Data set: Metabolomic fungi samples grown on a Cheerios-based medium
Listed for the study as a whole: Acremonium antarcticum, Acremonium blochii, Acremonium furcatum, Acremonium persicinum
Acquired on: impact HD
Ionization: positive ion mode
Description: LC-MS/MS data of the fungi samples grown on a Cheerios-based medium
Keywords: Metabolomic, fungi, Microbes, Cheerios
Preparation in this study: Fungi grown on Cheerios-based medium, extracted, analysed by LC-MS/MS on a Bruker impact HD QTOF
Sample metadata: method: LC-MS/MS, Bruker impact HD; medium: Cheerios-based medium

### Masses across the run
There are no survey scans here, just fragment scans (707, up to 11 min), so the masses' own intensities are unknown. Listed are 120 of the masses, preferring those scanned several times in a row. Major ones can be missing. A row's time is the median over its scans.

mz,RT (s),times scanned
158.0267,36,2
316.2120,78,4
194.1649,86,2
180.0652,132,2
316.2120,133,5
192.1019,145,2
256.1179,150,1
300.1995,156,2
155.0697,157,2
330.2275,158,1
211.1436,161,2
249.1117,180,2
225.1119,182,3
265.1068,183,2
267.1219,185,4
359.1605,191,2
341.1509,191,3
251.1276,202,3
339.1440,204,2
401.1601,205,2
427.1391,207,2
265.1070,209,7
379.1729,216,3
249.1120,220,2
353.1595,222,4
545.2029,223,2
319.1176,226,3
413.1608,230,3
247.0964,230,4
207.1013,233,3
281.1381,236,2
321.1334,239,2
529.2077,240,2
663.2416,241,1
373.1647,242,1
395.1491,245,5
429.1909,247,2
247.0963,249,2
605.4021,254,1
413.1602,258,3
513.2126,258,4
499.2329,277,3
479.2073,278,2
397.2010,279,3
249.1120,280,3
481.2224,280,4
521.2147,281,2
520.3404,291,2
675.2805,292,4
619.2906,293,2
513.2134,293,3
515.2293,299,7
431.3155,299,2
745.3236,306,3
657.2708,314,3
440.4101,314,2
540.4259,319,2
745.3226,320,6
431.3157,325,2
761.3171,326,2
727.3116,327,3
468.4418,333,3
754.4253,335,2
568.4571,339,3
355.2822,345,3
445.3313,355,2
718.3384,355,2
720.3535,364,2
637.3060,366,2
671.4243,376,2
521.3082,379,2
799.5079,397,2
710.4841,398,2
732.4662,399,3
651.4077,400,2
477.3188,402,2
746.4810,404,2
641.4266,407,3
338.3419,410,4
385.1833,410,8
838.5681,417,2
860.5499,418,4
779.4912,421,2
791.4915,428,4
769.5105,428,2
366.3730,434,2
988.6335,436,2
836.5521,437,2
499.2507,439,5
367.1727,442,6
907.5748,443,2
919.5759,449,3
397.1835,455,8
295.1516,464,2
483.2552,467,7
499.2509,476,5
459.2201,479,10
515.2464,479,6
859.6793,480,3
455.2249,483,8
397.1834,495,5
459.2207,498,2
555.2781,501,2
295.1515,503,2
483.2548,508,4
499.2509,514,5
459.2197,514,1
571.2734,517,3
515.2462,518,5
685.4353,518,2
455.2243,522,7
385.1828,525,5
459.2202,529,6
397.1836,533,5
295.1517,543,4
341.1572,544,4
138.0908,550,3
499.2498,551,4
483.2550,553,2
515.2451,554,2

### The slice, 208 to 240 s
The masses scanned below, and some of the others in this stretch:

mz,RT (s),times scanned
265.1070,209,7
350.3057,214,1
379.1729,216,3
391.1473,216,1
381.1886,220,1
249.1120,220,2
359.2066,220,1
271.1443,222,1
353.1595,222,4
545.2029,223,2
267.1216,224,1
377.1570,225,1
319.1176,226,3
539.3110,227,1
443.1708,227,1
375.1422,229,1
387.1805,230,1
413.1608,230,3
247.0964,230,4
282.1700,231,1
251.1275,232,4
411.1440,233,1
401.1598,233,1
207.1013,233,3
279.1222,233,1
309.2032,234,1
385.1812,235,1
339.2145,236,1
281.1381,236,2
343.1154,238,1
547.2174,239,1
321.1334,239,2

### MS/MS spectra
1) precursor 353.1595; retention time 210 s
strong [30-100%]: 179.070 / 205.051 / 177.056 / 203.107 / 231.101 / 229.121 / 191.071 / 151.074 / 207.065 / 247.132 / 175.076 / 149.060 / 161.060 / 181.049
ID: C18H25O7+; most likely C18H24O7 as [M+H]+. No structure assigned.
Assigned peaks:
m/z 151.074 C9H11O2+
m/z 175.076 C11H11O2+
m/z 179.070 C10H11O3+
m/z 181.049 C9H9O4+
m/z 203.107 C13H15O2+
m/z 207.065 C11H11O4+
m/z 229.121 C15H17O2+
m/z 231.101 C14H15O3+
m/z 247.132 C15H19O3+

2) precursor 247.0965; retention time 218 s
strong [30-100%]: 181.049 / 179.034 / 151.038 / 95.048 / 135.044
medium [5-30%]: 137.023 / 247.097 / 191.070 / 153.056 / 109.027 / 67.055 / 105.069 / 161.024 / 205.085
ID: Composition C14H15O4+; not identified further.
Assigned peaks:
m/z 67.055 C5H7+
m/z 95.048 C6H7O+
m/z 105.069 C8H9+
m/z 109.027 C6H5O2+
m/z 135.044 C8H7O2+
m/z 137.023 C7H5O3+
m/z 151.038 C8H7O3+ (C6H8O lost)
m/z 161.024 C9H5O3+ (C5H10O lost)
m/z 179.034 C9H7O4+ (C5H8 lost)
m/z 181.049 C9H9O4+ (C5H6 lost)
m/z 191.070 C11H11O3+ (C3H4O lost)
m/z 205.085 C12H13O3+ (C2H2O lost)
m/z 247.097 precursor

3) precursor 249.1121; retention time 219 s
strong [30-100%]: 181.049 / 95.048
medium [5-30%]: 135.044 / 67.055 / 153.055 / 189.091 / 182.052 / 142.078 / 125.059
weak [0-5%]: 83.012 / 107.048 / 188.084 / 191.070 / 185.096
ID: Composition C14H17O4+; not identified further.
Assigned peaks:
m/z 67.055 C5H7+
m/z 83.012 C4H3O2+
m/z 95.048 C6H7O+
m/z 125.059 C7H9O2+
m/z 135.044 C8H7O2+
m/z 153.055 C8H9O3+ (C6H8O lost)
m/z 181.049 C9H9O4+ (C5H8 lost)
m/z 185.096 C13H13O+ (CH2O2 + H2O lost)
m/z 189.091 C12H13O2+ (C2H4O2 lost)
m/z 191.070 C11H11O3+ (C3H6O lost)

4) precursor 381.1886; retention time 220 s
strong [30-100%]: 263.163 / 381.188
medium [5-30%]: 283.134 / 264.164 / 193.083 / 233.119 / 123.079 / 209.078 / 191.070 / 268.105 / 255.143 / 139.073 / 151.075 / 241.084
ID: Ion formula probably C18H30NaO7+.
Assigned peaks:
m/z 139.073 C6H12NaO2+
m/z 151.075 C9H11O2+
m/z 191.070 C11H11O3+
m/z 193.083 C9H14NaO3+
m/z 209.078 C9H14NaO4+
m/z 255.143 C10H23O7+
m/z 263.163 C16H23O3+
m/z 381.188 precursor

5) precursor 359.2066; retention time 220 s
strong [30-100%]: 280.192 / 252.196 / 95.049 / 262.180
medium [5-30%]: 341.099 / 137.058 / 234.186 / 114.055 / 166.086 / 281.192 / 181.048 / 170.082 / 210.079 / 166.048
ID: Fragments with one fitting formula: 170.082 C8H12NO3+, 114.055 C5H8NO2+.

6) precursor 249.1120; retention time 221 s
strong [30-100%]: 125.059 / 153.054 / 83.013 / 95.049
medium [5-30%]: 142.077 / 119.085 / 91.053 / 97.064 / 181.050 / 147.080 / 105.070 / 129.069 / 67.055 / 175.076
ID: Composition C14H17O4+; not identified further.
Assigned peaks:
m/z 67.055 C5H7+
m/z 83.013 C4H3O2+
m/z 91.053 C7H7+
m/z 95.049 C6H7O+
m/z 97.064 C6H9O+
m/z 105.070 C8H9+
m/z 119.085 C9H11+
m/z 125.059 C7H9O2+
m/z 129.069 C10H9+
m/z 142.077 C11H10+•
m/z 147.080 C10H11O+
m/z 153.054 C8H9O3+ (C6H8O lost)
m/z 175.076 C11H11O2+ (C3H6O2 lost)
m/z 181.050 C9H9O4+ (C5H8 lost)

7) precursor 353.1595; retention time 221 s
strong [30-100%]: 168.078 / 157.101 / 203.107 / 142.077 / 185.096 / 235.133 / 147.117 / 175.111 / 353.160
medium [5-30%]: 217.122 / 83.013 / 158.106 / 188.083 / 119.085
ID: Ion formula probably C18H25O7+.
Assigned peaks:
m/z 83.013 C4H3O2+
m/z 119.085 C9H11+
m/z 142.077 C11H10+•
m/z 147.117 C11H15+
m/z 157.101 C12H13+
m/z 168.078 C9H12O3+•
m/z 175.111 C12H15O+
m/z 185.096 C13H13O+
m/z 188.083 C12H12O2+•
m/z 203.107 C13H15O2+
m/z 217.122 C14H17O2+
m/z 235.133 C14H19O3+
m/z 353.160 precursor

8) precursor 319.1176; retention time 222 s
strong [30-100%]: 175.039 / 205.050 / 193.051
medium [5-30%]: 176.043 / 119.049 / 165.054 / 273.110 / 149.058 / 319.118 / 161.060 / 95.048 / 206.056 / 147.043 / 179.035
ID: C17H19O6+; most likely C17H18O6 as [M+H]+. No structure assigned.
Ranked candidates for C17H18O6 [M+H]+:
CC(=CCc1c(O)c2c(c(C)c1C=O)COC2=O)CCC(=O)O (10%)
none of these (90%)
Assigned peaks:
m/z 95.048 C6H7O+
m/z 119.049 C8H7O+
m/z 147.043 C9H7O2+
m/z 165.054 C9H9O3+
m/z 175.039 C10H7O3+
m/z 205.050 C11H9O4+
m/z 273.110 C16H17O4+ (CH2O2 lost)
m/z 319.118 precursor

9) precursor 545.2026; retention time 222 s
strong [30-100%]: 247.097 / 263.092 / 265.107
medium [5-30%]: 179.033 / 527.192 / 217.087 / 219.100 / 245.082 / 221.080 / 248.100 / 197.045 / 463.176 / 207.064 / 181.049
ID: Ion formula probably C28H33O11+.
Assigned peaks:
m/z 179.033 C9H7O4+
m/z 181.049 C9H9O4+
m/z 197.045 C9H9O5+
m/z 207.064 C11H11O4+
m/z 219.100 C13H15O3+
m/z 221.080 C12H13O4+
m/z 247.097 C14H15O4+
m/z 263.092 C14H15O5+
m/z 265.107 C14H17O5+
m/z 463.176 C27H27O7+
m/z 527.192 C28H31O10+ (H2O lost)

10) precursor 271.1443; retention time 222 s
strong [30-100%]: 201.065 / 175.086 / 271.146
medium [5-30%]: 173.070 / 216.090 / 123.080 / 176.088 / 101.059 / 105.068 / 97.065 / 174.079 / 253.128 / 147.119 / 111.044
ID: C16H19N2O2+; most likely C16H18N2O2 as [M+H]+. No structure assigned.
Assigned peaks:
m/z 97.065 C6H9O+
m/z 101.059 C5H9O2+
m/z 111.044 C6H7O2+
m/z 173.070 C10H9N2O+ (C6H10O lost)
m/z 175.086 C10H11N2O+ (C6H8O lost)
m/z 201.065 C11H9N2O2+ (C5H10 lost)
m/z 216.090 C12H12N2O2+•
m/z 271.146 precursor

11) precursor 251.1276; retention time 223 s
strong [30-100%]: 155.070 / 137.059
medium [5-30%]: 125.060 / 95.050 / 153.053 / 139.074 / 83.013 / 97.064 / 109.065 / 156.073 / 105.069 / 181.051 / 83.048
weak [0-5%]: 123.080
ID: Composition C14H19O4+; not identified further.
Assigned peaks:
m/z 83.013 C4H3O2+
m/z 95.050 C6H7O+
m/z 97.064 C6H9O+
m/z 105.069 C8H9+
m/z 109.065 C7H9O+
m/z 125.060 C7H9O2+
m/z 139.074 C8H11O2+
m/z 155.070 C8H11O3+ (C6H8O lost)

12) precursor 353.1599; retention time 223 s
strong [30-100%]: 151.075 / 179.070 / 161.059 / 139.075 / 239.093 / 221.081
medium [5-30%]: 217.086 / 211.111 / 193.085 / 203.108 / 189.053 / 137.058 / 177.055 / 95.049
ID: C18H25O7+; most likely C18H24O7 as [M+H]+. No structure assigned.
Assigned peaks:
m/z 95.049 C6H7O+
m/z 139.075 C8H11O2+
m/z 151.075 C9H11O2+
m/z 161.059 C10H9O2+
m/z 177.055 C10H9O3+
m/z 179.070 C10H11O3+
m/z 193.085 C11H13O3+
m/z 211.111 C15H15O+
m/z 217.086 C13H13O3+
m/z 221.081 C12H13O4+

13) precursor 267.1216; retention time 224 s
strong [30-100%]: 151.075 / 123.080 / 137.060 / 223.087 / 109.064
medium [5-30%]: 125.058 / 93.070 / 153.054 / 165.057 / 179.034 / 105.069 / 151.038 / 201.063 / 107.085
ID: Ion formula probably C14H19O5+. Another ion of the same compound would help confirm this.
Assigned peaks:
m/z 93.070 C7H9+
m/z 105.069 C8H9+
m/z 107.085 C8H11+
m/z 109.064 C7H9O+
m/z 151.038 C8H7O3+
m/z 151.075 C9H11O2+
m/z 153.054 C8H9O3+
m/z 179.034 C9H7O4+ (C5H12O lost)

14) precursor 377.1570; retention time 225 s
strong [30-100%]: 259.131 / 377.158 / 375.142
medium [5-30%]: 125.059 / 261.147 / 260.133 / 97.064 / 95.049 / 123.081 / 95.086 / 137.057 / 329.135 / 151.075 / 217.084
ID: Ion formula probably C18H26NaO7+.
Assigned peaks:
m/z 95.049 C6H7O+
m/z 95.086 C7H11+
m/z 97.064 C6H9O+
m/z 125.059 C7H9O2+
m/z 151.075 C9H11O2+
m/z 217.084 C13H13O3+
m/z 329.135 C17H22NaO5+ (CH4O2 lost)
m/z 377.158 precursor

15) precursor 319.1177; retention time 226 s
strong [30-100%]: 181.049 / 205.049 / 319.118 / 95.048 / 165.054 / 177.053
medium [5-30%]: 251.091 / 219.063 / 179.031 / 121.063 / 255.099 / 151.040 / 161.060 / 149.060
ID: C17H19O6+; most likely C17H18O6 as [M+H]+. No structure assigned.
Ranked candidates for C17H18O6 [M+H]+:
Dechlorogriseofulvin, COC1=CC(=O)CC(C)C12Oc1cc(OC)cc(OC)c1C2=O (22%)
COC1=CC(=O)C2(Oc3cc(OC)cc(OC)c3C2=O)C(C)C1 (18%)
none of these (60%)
Assigned peaks:
m/z 95.048 C6H7O+
m/z 149.060 C9H9O2+
m/z 161.060 C10H9O2+
m/z 165.054 C9H9O3+
m/z 181.049 C9H9O4+
m/z 205.049 C11H9O4+
m/z 251.091 C13H15O5+ (C4H4O lost)
m/z 319.118 precursor

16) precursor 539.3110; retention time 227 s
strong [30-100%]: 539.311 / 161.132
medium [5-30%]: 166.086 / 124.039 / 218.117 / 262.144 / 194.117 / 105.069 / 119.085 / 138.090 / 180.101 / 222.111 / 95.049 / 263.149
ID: Fragments with one fitting formula: 161.132 C12H17+, 119.085 C9H11+, 105.069 C8H9+, 95.049 C6H7O+.

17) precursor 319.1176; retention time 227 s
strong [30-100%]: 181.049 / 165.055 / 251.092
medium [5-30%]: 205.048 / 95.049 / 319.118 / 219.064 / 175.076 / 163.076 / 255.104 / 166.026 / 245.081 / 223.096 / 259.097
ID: [M+H]+ of C17H18O6. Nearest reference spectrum Dechlorogriseofulvin, COC1=CC(=O)CC(C)C12Oc1cc(OC)cc(OC)c1C2=O; the fit is partial, so an isomer is as likely. (Benzofurans).
Assigned peaks:
m/z 163.076 C10H11O2+
m/z 165.055 C9H9O3+
m/z 181.049 C9H9O4+
m/z 219.064 C12H11O4+
m/z 223.096 C12H15O4+ (C5H4O2 lost)
m/z 251.092 C13H15O5+ (C4H4O lost)
m/z 259.097 C15H15O4+ (C2H4O2 lost)
m/z 319.118 precursor

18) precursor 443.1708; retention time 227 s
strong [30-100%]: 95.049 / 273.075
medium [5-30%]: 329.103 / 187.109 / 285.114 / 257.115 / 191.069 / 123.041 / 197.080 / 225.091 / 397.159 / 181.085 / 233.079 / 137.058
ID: C24H27O8+; most likely C24H26O8 as [M+H]+. No structure assigned. A better scan would help confirm this.
Assigned peaks:
m/z 95.049 C6H7O+
m/z 181.085 C10H13O3+
m/z 191.069 C11H11O3+
m/z 197.080 C10H13O4+
m/z 225.091 C15H13O2+
m/z 233.079 C13H13O4+
m/z 257.115 C16H17O3+
m/z 273.075 C15H13O5+
m/z 329.103 C18H17O6+

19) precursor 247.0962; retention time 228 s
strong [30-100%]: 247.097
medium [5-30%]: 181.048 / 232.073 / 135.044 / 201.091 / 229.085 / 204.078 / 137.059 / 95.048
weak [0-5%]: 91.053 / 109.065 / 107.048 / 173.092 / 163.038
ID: Composition C14H15O4+; not identified further.
Assigned peaks:
m/z 91.053 C7H7+
m/z 109.065 C7H9O+
m/z 135.044 C8H7O2+
m/z 163.038 C9H7O3+ (C5H8O lost)
m/z 181.048 C9H9O4+ (C5H6 lost)
m/z 201.091 C13H13O2+ (CH2O2 lost)
m/z 204.078 C12H12O3+•
m/z 229.085 C14H13O3+ (H2O lost)
m/z 232.073 C13H12O4+•
m/z 247.097 precursor

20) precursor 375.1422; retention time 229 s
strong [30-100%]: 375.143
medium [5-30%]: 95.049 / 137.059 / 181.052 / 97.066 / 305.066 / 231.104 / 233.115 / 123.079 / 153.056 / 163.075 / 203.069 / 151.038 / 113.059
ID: Fragments with one fitting formula: 95.049 C6H7O+.

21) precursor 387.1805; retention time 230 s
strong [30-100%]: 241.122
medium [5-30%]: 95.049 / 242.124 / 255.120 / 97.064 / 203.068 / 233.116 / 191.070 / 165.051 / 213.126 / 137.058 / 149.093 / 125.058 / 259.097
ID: Composition C22H27O6+; not identified further.
Assigned peaks:
m/z 95.049 C6H7O+
m/z 97.064 C6H9O+
m/z 191.070 C11H11O3+
m/z 213.126 C15H17O+
m/z 233.116 C14H17O3+
m/z 241.122 C16H17O2+
m/z 259.097 C15H15O4+

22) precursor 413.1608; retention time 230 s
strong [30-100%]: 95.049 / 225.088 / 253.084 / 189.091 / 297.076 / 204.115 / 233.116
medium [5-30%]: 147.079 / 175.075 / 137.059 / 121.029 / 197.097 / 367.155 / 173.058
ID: Candidate ion formulas, none certain: C24H21N4O3+ 0.56. Under C24H21N4O3+: peaks explained: 367.155 C23H19N4O+, 189.091 C12H13O2+, 175.075 C11H11O2+, 147.079 C10H11O+, 121.029 C7H5O2+, 95.049 C6H7O+. Precursor loses CH2O2 to 367.155.

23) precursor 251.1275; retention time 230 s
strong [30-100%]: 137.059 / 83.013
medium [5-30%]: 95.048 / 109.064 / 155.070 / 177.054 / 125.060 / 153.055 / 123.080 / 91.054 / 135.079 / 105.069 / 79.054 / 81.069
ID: Composition C14H19O4+; not identified further.
Assigned peaks:
m/z 79.054 C6H7+
m/z 81.069 C6H9+
m/z 83.013 C4H3O2+
m/z 91.054 C7H7+
m/z 95.048 C6H7O+
m/z 105.069 C8H9+
m/z 109.064 C7H9O+
m/z 125.060 C7H9O2+
m/z 153.055 C8H9O3+ (C6H10O lost)
m/z 155.070 C8H11O3+ (C6H8O lost)
m/z 177.054 C10H9O3+ (C4H10O lost)

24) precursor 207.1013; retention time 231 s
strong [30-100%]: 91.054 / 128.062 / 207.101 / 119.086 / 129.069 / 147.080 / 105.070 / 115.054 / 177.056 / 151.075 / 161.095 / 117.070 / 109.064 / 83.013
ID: Composition C12H15O3+; not identified further. Likely class: Pyrans. Possibly formed in the source.
Assigned peaks:
m/z 83.013 C4H3O2+
m/z 91.054 C7H7+
m/z 105.070 C8H9+
m/z 109.064 C7H9O+ (C5H6O2 lost)
m/z 115.054 C9H7+ (C3H8O3 lost)
m/z 117.070 C9H9+ (C3H6O3 lost)
m/z 119.086 C9H11+ (C3H4O3 lost)
m/z 128.062 C10H8+•
m/z 129.069 C10H9+ (C2H6O3 lost)
m/z 147.080 C10H11O+ (C2H4O2 lost)
m/z 151.075 C9H11O2+ (C3H4O lost)
m/z 161.095 C11H13O+ (CH2O2 lost)
m/z 207.101 precursor

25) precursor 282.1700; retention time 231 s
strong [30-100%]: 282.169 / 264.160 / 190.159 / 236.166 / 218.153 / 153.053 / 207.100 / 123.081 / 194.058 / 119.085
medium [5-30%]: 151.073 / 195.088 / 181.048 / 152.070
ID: C15H24NO4+; most likely C15H23NO4 as [M+H]+. No structure assigned.
Ranked candidates for C15H23NO4 [M+H]+:
CCCCCCNC(Cc1ccc(O)c(O)c1)C(=O)O (8%)
Dainic Acid A, CC(C)=CCC=C(C)C1CNC(C(=O)O)C1CC(=O)O (3%)
none of these (89%)
Assigned peaks:
m/z 119.085 C9H11+
m/z 152.070 C8H10NO2+
m/z 153.053 C8H9O3+
m/z 181.048 C9H9O4+
m/z 190.159 C13H20N+ (C2H4O4 lost)
m/z 195.088 C10H13NO3+•
m/z 207.100 C12H15O3+ (C3H9NO lost)
m/z 218.153 C14H20NO+ (CH2O2 + H2O lost)
m/z 264.160 C15H22NO3+ (H2O lost)
m/z 282.169 precursor

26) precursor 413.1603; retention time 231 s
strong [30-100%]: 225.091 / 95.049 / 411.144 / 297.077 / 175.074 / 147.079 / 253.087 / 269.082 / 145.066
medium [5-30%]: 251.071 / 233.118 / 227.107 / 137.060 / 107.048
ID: Fragments with one fitting formula: 95.049 C6H7O+.

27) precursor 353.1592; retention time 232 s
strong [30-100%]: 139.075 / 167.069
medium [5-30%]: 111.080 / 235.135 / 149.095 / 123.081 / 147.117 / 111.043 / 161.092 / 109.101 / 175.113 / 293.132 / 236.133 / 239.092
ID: C18H25O7+; most likely C18H24O7 as [M+H]+. No structure assigned.
Assigned peaks:
m/z 109.101 C8H13+
m/z 111.043 C6H7O2+
m/z 111.080 C7H11O+
m/z 139.075 C8H11O2+
m/z 147.117 C11H15+
m/z 149.095 C10H13O+
m/z 167.069 C9H11O3+
m/z 239.092 C12H15O5+

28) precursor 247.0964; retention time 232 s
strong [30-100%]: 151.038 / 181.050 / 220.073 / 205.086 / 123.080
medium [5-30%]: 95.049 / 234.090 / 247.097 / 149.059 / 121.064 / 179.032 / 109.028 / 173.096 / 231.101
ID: Composition C14H15O4+; not identified further.
Assigned peaks:
m/z 95.049 C6H7O+
m/z 109.028 C6H5O2+
m/z 121.064 C8H9O+
m/z 149.059 C9H9O2+ (C5H6O2 lost)
m/z 151.038 C8H7O3+ (C6H8O lost)
m/z 173.096 C12H13O+ (C2H2O3 lost)
m/z 181.050 C9H9O4+ (C5H6 lost)
m/z 205.086 C12H13O3+ (C2H2O lost)
m/z 220.073 C12H12O4+•
m/z 247.097 precursor

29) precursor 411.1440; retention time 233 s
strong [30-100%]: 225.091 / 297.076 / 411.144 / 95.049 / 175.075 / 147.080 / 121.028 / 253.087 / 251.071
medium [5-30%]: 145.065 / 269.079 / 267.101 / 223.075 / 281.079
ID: Ion formula probably C23H23O7+.
Assigned peaks:
m/z 95.049 C6H7O+
m/z 121.028 C7H5O2+
m/z 145.065 C10H9O+
m/z 147.080 C10H11O+
m/z 175.075 C11H11O2+
m/z 223.075 C15H11O2+
m/z 225.091 C15H13O2+
m/z 251.071 C16H11O3+
m/z 253.087 C16H13O3+
m/z 267.101 C17H15O3+
m/z 269.079 C16H13O4+
m/z 281.079 C17H13O4+
m/z 297.076 C17H13O5+
m/z 411.144 precursor

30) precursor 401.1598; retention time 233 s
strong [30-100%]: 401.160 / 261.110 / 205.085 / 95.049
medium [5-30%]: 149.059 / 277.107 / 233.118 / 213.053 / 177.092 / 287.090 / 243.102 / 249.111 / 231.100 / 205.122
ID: C22H25O7+; most likely C22H24O7 as [M+H]+. No structure assigned.
Assigned peaks:
m/z 95.049 C6H7O+
m/z 149.059 C9H9O2+
m/z 205.085 C12H13O3+
m/z 205.122 C13H17O2+
m/z 213.053 C13H9O3+
m/z 231.100 C14H15O3+
m/z 243.102 C15H15O3+
m/z 249.111 C14H17O4+
m/z 261.110 C15H17O4+
m/z 277.107 C15H17O5+
m/z 287.090 C16H15O5+
m/z 401.160 precursor

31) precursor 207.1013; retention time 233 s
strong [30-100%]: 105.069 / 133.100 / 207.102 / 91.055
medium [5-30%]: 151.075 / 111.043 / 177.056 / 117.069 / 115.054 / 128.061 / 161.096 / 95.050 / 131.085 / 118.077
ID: Composition C12H15O3+; not identified further. Possibly formed in the source.
Assigned peaks:
m/z 91.055 C7H7+
m/z 95.050 C6H7O+
m/z 105.069 C8H9+
m/z 111.043 C6H7O2+ (C6H8O lost)
m/z 115.054 C9H7+ (C3H8O3 lost)
m/z 117.069 C9H9+ (C3H6O3 lost)
m/z 118.077 C9H10+•
m/z 128.061 C10H8+•
m/z 131.085 C10H11+ (C2H4O3 lost)
m/z 133.100 C10H13+ (C2H2O3 lost)
m/z 151.075 C9H11O2+ (C3H4O lost)
m/z 161.096 C11H13O+ (CH2O2 lost)
m/z 207.102 precursor

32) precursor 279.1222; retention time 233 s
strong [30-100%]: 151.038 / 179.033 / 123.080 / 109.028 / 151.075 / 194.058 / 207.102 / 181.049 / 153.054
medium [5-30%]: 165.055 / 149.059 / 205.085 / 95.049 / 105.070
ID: C15H19O5+; most likely C15H18O5 as [M+H]+. No structure assigned.
Assigned peaks:
m/z 95.049 C6H7O+
m/z 105.070 C8H9+
m/z 109.028 C6H5O2+
m/z 149.059 C9H9O2+
m/z 151.038 C8H7O3+
m/z 151.075 C9H11O2+
m/z 153.054 C8H9O3+
m/z 165.055 C9H9O3+
m/z 179.033 C9H7O4+
m/z 181.049 C9H9O4+ (C6H10O lost)
m/z 194.058 C10H10O4+•
m/z 205.085 C12H13O3+ (C3H6O2 lost)
m/z 207.102 C12H15O3+ (C3H4O2 lost)

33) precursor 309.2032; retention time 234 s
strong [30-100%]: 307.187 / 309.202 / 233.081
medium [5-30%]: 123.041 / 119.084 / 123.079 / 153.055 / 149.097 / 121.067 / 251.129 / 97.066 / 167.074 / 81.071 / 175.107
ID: Ion formula probably C16H30NaO4+.

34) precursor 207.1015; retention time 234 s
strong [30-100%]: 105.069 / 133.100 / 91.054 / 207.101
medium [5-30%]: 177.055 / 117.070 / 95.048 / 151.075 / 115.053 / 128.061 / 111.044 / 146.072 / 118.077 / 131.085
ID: Composition C12H15O3+; not identified further. Likely class: Pyrans. Possibly formed in the source.
Assigned peaks:
m/z 91.054 C7H7+
m/z 95.048 C6H7O+
m/z 105.069 C8H9+
m/z 111.044 C6H7O2+ (C6H8O lost)
m/z 115.053 C9H7+ (C3H8O3 lost)
m/z 117.070 C9H9+ (C3H6O3 lost)
m/z 118.077 C9H10+•
m/z 128.061 C10H8+•
m/z 131.085 C10H11+ (C2H4O3 lost)
m/z 133.100 C10H13+ (C2H2O3 lost)
m/z 146.072 C10H10O+•
m/z 151.075 C9H11O2+ (C3H4O lost)
m/z 177.055 C10H9O3+ (C2H6 lost)
m/z 207.101 precursor

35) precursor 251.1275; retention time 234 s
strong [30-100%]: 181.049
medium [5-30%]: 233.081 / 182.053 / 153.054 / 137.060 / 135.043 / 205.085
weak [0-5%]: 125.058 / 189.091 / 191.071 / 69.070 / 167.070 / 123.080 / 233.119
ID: C14H19O4+; most likely C14H18O4 as [M+H]+. No structure assigned.
Assigned peaks:
m/z 153.054 C8H9O3+ (C6H10O lost)
m/z 181.049 C9H9O4+ (C5H10 lost)
m/z 189.091 C12H13O2+ (C2H6O2 lost)
m/z 205.085 C12H13O3+ (C2H6O lost)

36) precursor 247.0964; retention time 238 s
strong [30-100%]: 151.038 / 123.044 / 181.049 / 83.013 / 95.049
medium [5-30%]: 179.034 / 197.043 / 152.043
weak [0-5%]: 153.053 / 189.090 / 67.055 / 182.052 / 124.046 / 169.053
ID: Composition C14H15O4+; not identified further.
Assigned peaks:
m/z 83.013 C4H3O2+
m/z 95.049 C6H7O+
m/z 151.038 C8H7O3+ (C6H8O lost)
m/z 179.034 C9H7O4+ (C5H8 lost)
m/z 181.049 C9H9O4+ (C5H6 lost)
m/z 189.090 C12H13O2+ (C2H2O2 lost)

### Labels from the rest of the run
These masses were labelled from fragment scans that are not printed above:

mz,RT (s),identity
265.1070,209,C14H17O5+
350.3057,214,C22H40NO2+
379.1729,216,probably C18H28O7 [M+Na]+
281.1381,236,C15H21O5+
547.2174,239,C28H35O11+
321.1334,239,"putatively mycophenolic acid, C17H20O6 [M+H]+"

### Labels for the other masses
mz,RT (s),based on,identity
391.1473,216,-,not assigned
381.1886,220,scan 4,tentatively C18H30NaO7+
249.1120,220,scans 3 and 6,C14H17O4+
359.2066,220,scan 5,not assigned
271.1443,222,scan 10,probably C16H18N2O2 [M+H]+
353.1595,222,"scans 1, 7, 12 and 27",probably C18H24O7 [M+H]+
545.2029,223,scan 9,tentatively C28H33O11+
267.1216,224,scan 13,tentatively C14H19O5+
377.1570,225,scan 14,tentatively C18H26NaO7+
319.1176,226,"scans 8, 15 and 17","tentatively Dechlorogriseofulvin or an isomer, C17H18O6 [M+H]+"
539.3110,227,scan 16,not assigned
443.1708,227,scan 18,probably C24H26O8 [M+H]+
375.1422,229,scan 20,not assigned
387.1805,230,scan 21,C22H27O6+
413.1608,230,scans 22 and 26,not assigned
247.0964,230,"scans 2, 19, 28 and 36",C14H15O4+
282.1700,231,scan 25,probably C15H23NO4 [M+H]+
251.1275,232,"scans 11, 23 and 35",probably C14H18O4 [M+H]+
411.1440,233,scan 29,tentatively C23H23O7+
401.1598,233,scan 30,probably C22H24O7 [M+H]+
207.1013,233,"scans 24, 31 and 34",C12H15O3+
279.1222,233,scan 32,probably C15H18O5 [M+H]+
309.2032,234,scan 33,tentatively C16H30NaO4+
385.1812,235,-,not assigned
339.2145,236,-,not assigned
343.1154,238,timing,probably [M+Na]+ of the molecule that gives 321.1334 (putatively mycophenolic acid)

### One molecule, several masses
- At 239 s, 2 masses probably come from one molecule, putatively mycophenolic acid (C17H20O6): 321.1334 [M+H]+ and 343.1154 [M+Na]+.